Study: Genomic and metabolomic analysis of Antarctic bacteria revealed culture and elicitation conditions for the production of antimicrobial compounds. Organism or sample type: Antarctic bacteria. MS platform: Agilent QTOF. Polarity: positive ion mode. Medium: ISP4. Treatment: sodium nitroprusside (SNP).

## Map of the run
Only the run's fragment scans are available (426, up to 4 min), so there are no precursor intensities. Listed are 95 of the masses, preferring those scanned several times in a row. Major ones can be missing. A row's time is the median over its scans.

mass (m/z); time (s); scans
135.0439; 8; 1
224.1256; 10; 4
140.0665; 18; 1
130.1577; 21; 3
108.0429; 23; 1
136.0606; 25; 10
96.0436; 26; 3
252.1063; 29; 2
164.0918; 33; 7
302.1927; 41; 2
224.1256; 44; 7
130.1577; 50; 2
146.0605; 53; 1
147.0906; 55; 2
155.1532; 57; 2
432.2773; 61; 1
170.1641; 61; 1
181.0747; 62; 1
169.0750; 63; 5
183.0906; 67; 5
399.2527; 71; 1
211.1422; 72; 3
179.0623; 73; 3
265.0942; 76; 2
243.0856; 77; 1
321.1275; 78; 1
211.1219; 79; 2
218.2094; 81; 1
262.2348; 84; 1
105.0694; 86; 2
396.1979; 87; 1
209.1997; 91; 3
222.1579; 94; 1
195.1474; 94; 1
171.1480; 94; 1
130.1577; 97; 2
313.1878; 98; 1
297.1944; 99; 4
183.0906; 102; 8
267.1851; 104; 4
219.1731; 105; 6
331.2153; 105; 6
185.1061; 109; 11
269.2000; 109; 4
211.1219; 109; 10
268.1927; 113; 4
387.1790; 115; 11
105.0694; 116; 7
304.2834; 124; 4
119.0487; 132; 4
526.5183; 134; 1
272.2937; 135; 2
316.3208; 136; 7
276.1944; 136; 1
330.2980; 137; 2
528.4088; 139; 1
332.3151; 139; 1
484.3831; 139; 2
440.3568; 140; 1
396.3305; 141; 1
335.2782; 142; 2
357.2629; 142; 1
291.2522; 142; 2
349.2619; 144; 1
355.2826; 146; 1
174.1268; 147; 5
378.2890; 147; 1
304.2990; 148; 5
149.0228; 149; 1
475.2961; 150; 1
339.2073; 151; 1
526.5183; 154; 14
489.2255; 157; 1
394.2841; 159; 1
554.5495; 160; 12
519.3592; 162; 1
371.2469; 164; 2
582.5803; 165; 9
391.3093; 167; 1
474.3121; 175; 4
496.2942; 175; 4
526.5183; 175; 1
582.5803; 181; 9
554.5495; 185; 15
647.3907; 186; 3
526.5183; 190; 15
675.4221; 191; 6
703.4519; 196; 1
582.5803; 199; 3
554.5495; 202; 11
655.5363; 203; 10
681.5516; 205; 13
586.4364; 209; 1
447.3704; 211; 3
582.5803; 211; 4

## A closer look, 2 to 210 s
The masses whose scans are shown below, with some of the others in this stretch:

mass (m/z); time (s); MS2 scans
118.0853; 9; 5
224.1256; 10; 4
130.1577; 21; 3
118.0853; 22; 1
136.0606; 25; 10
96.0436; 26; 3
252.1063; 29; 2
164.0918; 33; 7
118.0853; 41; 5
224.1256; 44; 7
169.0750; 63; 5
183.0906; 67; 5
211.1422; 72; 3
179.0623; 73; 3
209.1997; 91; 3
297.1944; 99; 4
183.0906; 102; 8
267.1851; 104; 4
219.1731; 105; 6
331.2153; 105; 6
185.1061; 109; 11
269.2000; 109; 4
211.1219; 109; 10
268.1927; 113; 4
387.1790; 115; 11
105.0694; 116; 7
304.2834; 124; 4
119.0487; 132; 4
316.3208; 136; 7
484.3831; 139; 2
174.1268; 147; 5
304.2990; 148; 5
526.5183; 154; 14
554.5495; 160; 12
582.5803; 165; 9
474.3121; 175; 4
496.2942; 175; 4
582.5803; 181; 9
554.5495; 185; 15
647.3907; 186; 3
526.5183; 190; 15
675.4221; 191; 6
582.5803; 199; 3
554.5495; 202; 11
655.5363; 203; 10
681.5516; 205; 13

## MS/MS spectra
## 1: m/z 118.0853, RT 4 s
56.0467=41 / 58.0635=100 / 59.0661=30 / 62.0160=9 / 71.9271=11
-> Ion formula C5H12NO2+; adduct and structure open. Confidence 0.96.
Fragment ions: 58.0635 C3H8N+ (loss of C2H4O2)

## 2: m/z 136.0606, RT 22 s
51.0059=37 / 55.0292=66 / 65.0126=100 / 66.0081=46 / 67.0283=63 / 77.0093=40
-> Ion formula C5H6N5+; adduct and structure open. Confidence 1.00.
Fragment ions: 55.0292 C2H3N2+ (loss of C3H3N3) | 65.0126 C3HN2+ (loss of C2H5N3) | 67.0283 C3H3N2+ (loss of C2H3N3)

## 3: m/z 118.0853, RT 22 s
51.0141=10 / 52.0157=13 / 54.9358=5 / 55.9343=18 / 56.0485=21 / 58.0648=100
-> Ion formula C5H12NO2+; adduct and structure open. Confidence 0.92.
Fragment ions: 56.0485 C3H6N+ (loss of C2H6O2) | 58.0648 C3H8N+ (loss of C2H4O2)

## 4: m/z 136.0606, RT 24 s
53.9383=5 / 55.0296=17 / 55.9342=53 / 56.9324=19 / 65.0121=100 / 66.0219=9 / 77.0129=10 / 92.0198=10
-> Ion formula C5H6N5+; adduct and structure open. Confidence 1.00.
Fragment ions: 55.0296 C2H3N2+ (loss of C3H3N3) | 65.0121 C3HN2+ (loss of C2H5N3) | 77.0129 C4HN2+ (loss of CH5N3)

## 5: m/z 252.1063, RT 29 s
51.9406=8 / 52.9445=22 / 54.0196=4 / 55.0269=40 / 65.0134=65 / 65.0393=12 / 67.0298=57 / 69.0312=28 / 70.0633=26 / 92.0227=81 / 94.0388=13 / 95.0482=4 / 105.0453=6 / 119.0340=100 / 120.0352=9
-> C10H14N5O3+; most likely C10H13N5O3 as [M+H]+. No structure assigned. Confidence 0.91.
Possible structures for C10H13N5O3 [M+H]+ (probability): Deoxyadenosine, Nc1ncnc2c1ncn2C1CC(O)C(CO)O1: 0.18 | cordycepin, Nc1ncnc2c1ncn2C1OC(CO)CC1O: 0.06 | 5'-deoxyadenosine, CC1OC(n2cnc3c(N)ncnc32)C(O)C1O: 0.03 | not listed: 0.73
Fragment ions: 65.0134 C3HN2+ | 65.0393 C5H5+ | 67.0298 C3H3N2+ | 70.0633 C4H8N+ | 92.0227 C4H2N3+ | 94.0388 C4H4N3+ | 105.0453 C6H5N2+ | 119.0340 C5H3N4+

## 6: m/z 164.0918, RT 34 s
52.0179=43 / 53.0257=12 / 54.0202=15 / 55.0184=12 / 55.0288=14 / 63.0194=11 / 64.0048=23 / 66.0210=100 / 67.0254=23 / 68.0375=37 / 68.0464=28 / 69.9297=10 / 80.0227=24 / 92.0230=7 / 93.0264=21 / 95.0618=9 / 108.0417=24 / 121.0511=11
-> C7H10N5+; most likely C7H9N5 as [M+H]+. No structure assigned. Confidence 0.93.
Possible structures (probability): 6-dimethylaminopurine, CN(C)c1ncnc2nc[nH]c12 as [M+H]+: 0.39 | 3,9-dimethyladenine, Cn1cnc2c(N)nc[n+](C)c21 as [M]+: 0.14 | 3-ethyl-[1,2,4]triazolo[4,3-b]pyridazin-8-amine, CCc1nnc2c(N)ccnn12 as [M+H]+: 0.05 | not listed: 0.42
Fragment ions: 52.0179 C3H2N+ | 55.0288 C2H3N2+ | 80.0227 C3H2N3+ (loss of C4H8N2) | 92.0230 C4H2N3+ (loss of C3H8N2) | 121.0511 C5H5N4+ (loss of C2H5N)

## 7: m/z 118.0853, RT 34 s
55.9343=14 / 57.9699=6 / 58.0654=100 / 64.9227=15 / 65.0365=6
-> Ion formula C5H12NO2+; adduct and structure open. Confidence 0.97.
Fragment ions: 58.0654 C3H8N+ (loss of C2H4O2)

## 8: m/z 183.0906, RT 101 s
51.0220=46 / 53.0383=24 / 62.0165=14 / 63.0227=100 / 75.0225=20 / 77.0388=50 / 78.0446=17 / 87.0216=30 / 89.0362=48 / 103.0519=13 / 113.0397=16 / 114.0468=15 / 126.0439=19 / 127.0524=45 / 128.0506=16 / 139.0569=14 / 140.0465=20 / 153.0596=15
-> C12H11N2+; most likely C12H10N2 as [M+H]+. No structure assigned. Confidence 0.97.
Possible structures for C12H10N2 [M+H]+ (probability): 5,10-dihydrophenazine, c1ccc2c(c1)Nc1ccccc1N2: 0.07 | 9H-carbazol-3-amine, Nc1ccc2[nH]c3ccccc3c2c1: 0.05 | not listed: 0.88
Fragment ions: 51.0220 C4H3+ | 53.0383 C4H5+ | 63.0227 C5H3+ | 77.0388 C6H5+ | 113.0397 C9H5+ (loss of C3H6N2) | 127.0524 C10H7+ (loss of C2H4N2) | 128.0506 C9H6N+ (loss of C3H5N)

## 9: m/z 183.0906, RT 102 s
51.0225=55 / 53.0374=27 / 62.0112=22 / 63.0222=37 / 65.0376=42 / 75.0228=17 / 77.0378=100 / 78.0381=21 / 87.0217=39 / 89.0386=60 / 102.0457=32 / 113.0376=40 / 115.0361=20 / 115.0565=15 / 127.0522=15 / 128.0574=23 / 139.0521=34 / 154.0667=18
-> C12H11N2+; most likely C12H10N2 as [M+H]+. No structure assigned. Confidence 0.96.
Possible structures for C12H10N2 [M+H]+ (probability): 5,10-dihydrophenazine, c1ccc2c(c1)Nc1ccccc1N2: 0.22 | not listed: 0.78
Fragment ions: 51.0225 C4H3+ | 53.0374 C4H5+ | 63.0222 C5H3+ | 65.0376 C5H5+ | 77.0378 C6H5+ | 89.0386 C7H5+ (loss of C5H6N2) | 113.0376 C9H5+ (loss of C3H6N2) | 127.0522 C10H7+ (loss of C2H4N2)

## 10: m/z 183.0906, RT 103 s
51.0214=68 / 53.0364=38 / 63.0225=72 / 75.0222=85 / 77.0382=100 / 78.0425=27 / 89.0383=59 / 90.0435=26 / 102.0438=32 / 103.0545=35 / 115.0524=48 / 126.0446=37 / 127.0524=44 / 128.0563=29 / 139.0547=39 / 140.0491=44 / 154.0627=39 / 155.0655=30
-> C12H11N2+; most likely C12H10N2 as [M+H]+. No structure assigned. Confidence 0.94.
Possible structures for C12H10N2 [M+H]+ (probability): 5,10-dihydrophenazine, c1ccc2c(c1)Nc1ccccc1N2: 0.15 | not listed: 0.85
Fragment ions: 51.0214 C4H3+ | 63.0225 C5H3+ | 77.0382 C6H5+ | 89.0383 C7H5+ (loss of C5H6N2) | 103.0545 C8H7+ (loss of C4H4N2) | 115.0524 C9H7+ (loss of C3H4N2) | 127.0524 C10H7+ (loss of C2H4N2) | 139.0547 C11H7+ (loss of CH4N2) | 140.0491 C10H6N+ (loss of C2H5N)

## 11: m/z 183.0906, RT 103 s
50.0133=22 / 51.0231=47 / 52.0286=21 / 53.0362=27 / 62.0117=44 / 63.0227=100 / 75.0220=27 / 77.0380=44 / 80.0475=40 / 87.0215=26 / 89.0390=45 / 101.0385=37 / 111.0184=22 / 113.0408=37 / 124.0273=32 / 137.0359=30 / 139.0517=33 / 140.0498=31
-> C12H11N2+; most likely C12H10N2 as [M+H]+. No structure assigned. Confidence 0.95.
Possible structures for C12H10N2 [M+H]+ (probability): 5,10-dihydrophenazine, c1ccc2c(c1)Nc1ccccc1N2: 0.07 | 9H-carbazol-3-amine, Nc1ccc2[nH]c3ccccc3c2c1: 0.05 | not listed: 0.88
Fragment ions: 51.0231 C4H3+ | 63.0227 C5H3+ | 77.0380 C6H5+ | 89.0390 C7H5+ (loss of C5H6N2) | 101.0385 C8H5+ (loss of C4H6N2) | 140.0498 C10H6N+ (loss of C2H5N)

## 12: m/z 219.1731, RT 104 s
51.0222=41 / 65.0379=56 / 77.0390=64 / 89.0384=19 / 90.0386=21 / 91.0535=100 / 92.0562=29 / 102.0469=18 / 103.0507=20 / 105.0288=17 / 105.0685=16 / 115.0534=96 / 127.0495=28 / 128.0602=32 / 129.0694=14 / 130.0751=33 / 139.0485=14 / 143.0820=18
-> Ion formula C15H23O+; adduct and structure open. Confidence 0.99.
Fragment ions: 51.0222 C4H3+ | 65.0379 C5H5+ | 77.0390 C6H5+ | 89.0384 C7H5+ | 91.0535 C7H7+ | 105.0685 C8H9+ | 115.0534 C9H7+

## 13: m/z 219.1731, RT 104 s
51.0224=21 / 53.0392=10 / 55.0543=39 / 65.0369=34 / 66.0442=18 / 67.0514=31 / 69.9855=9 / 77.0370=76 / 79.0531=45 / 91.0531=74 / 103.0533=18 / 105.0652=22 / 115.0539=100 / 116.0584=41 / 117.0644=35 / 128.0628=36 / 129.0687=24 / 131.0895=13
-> Ion formula C15H23O+; adduct and structure open. Confidence 0.99.
Fragment ions: 51.0224 C4H3+ | 53.0392 C4H5+ | 55.0543 C4H7+ | 65.0369 C5H5+ | 77.0370 C6H5+ | 79.0531 C6H7+ | 91.0531 C7H7+ | 103.0533 C8H7+ | 115.0539 C9H7+

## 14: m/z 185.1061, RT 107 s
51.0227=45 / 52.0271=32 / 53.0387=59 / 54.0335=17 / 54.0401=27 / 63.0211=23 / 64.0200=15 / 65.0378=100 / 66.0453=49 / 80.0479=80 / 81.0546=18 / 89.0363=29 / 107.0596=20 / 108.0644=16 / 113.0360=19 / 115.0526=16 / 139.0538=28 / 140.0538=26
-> C12H13N2+; most likely C12H12N2 as [M+H]+. No structure assigned. Confidence 0.97.
Fragment ions: 51.0227 C4H3+ | 53.0387 C4H5+ | 54.0335 C3H4N+ | 63.0211 C5H3+ | 65.0378 C5H5+ | 80.0479 C5H6N+ | 107.0596 C6H7N2+ (loss of C6H6) | 115.0526 C9H7+ (loss of C3H6N2) | 139.0538 C11H7+ (loss of CH6N2)

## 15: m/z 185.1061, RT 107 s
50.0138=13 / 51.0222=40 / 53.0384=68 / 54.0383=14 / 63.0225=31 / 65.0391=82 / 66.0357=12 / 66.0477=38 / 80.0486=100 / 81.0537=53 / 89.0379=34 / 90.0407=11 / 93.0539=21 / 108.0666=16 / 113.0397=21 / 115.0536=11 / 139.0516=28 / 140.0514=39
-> C12H13N2+; most likely C12H12N2 as [M+H]+. No structure assigned. Confidence 0.99.
Fragment ions: 51.0222 C4H3+ | 53.0384 C4H5+ | 63.0225 C5H3+ | 65.0391 C5H5+ | 80.0486 C5H6N+ | 89.0379 C7H5+ (loss of C5H8N2) | 113.0397 C9H5+ (loss of C3H8N2) | 115.0536 C9H7+ (loss of C3H6N2)

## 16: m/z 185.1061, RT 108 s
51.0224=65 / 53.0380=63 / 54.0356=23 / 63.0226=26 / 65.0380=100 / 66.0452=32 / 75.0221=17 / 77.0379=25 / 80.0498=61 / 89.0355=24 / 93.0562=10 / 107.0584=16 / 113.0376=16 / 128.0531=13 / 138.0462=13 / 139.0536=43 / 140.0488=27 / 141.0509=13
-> C12H13N2+; most likely C12H12N2 as [M+H]+. No structure assigned. Confidence 0.96.
Fragment ions: 51.0224 C4H3+ | 53.0380 C4H5+ | 63.0226 C5H3+ | 65.0380 C5H5+ | 77.0379 C6H5+ | 80.0498 C5H6N+ | 113.0376 C9H5+ (loss of C3H8N2) | 139.0536 C11H7+ (loss of CH6N2) | 140.0488 C10H6N+ (loss of C2H7N)

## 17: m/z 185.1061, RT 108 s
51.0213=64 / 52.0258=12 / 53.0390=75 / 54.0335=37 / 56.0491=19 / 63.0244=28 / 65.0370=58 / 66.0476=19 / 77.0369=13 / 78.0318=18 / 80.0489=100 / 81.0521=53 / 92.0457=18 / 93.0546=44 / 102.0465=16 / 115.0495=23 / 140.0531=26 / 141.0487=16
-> C12H13N2+; most likely C12H12N2 as [M+H]+. No structure assigned. Confidence 0.96.
Fragment ions: 51.0213 C4H3+ | 53.0390 C4H5+ | 54.0335 C3H4N+ | 56.0491 C3H6N+ | 65.0370 C5H5+ | 77.0369 C6H5+ | 80.0489 C5H6N+

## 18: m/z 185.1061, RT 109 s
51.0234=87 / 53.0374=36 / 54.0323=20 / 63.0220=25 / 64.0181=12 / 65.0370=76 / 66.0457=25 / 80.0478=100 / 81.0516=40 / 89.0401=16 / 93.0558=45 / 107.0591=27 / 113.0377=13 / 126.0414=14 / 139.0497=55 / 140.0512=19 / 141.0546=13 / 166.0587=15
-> C12H13N2+; most likely C12H12N2 as [M+H]+. No structure assigned. Confidence 0.98.
Fragment ions: 51.0234 C4H3+ | 53.0374 C4H5+ | 54.0323 C3H4N+ | 63.0220 C5H3+ | 64.0181 C4H2N+ | 65.0370 C5H5+ | 80.0478 C5H6N+ | 107.0591 C6H7N2+ (loss of C6H6) | 113.0377 C9H5+ (loss of C3H8N2)

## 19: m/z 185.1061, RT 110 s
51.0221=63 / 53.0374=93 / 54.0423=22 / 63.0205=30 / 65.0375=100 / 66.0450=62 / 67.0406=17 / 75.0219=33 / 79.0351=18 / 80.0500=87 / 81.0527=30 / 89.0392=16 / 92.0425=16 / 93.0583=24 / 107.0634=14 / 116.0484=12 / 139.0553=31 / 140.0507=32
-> C12H13N2+; most likely C12H12N2 as [M+H]+. No structure assigned. Confidence 0.98.
Fragment ions: 51.0221 C4H3+ | 53.0374 C4H5+ | 65.0375 C5H5+ | 80.0500 C5H6N+ | 89.0392 C7H5+ (loss of C5H8N2) | 116.0484 C8H6N+ (loss of C4H7N) | 139.0553 C11H7+ (loss of CH6N2) | 140.0507 C10H6N+ (loss of C2H7N)

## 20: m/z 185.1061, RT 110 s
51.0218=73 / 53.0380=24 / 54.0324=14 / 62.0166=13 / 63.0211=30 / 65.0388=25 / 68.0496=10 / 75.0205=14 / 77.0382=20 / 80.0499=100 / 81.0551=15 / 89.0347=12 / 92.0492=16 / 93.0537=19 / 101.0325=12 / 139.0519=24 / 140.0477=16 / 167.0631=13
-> C12H13N2+; most likely C12H12N2 as [M+H]+. No structure assigned. Confidence 0.96.
Fragment ions: 51.0218 C4H3+ | 53.0380 C4H5+ | 54.0324 C3H4N+ | 63.0211 C5H3+ | 65.0388 C5H5+ | 68.0496 C4H6N+ | 77.0382 C6H5+ | 80.0499 C5H6N+ | 92.0492 C6H6N+ (loss of C6H7N) | 140.0477 C10H6N+ (loss of C2H7N)

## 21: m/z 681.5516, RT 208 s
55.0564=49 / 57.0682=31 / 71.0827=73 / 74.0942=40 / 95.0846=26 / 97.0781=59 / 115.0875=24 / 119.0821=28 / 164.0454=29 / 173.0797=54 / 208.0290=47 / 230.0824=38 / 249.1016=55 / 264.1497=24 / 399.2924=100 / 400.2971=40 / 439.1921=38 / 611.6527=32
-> Fragments with one fitting formula: 115.0875 C5H11N2O+, 57.0682 C4H9+. No confident formula. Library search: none.

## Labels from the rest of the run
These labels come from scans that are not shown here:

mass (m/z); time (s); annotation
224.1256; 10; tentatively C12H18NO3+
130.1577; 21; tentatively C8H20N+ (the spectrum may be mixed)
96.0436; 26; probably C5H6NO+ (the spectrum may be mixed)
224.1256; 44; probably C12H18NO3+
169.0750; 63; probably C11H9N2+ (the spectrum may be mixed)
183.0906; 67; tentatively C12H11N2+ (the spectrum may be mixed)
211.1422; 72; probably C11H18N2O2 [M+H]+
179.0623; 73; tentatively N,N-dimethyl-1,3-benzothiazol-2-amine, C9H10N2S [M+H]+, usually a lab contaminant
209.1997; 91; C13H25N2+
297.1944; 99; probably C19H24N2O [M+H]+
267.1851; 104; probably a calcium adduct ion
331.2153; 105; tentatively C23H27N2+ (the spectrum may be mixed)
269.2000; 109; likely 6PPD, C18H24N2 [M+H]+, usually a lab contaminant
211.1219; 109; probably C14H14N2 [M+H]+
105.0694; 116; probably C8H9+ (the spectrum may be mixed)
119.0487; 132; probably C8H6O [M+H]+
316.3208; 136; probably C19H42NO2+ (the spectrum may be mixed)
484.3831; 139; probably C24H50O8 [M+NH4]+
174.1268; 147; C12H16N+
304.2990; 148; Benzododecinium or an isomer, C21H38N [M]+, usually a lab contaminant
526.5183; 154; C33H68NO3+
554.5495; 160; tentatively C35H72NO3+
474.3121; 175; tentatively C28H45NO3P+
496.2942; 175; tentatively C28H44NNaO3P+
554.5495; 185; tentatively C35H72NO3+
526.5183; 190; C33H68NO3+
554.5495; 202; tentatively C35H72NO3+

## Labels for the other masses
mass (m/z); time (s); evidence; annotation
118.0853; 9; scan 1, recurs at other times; C5H12NO2+ (perhaps background, or a peak's tail)
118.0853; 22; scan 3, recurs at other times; C5H12NO2+ (perhaps background, or a peak's tail)
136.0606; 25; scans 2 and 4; C5H6N5+
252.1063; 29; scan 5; probably C10H13N5O3 [M+H]+
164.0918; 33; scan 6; probably C7H9N5 [M+H]+
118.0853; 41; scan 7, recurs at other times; C5H12NO2+ (perhaps background, or a peak's tail)
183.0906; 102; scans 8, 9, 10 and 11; probably C12H10N2 [M+H]+
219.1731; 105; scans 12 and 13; C15H23O+
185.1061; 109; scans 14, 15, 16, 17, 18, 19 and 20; probably C12H12N2 [M+H]+
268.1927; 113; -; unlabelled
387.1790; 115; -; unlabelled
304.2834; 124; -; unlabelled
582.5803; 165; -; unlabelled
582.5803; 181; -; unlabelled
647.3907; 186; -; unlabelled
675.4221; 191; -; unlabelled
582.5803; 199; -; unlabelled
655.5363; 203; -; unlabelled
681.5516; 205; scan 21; unlabelled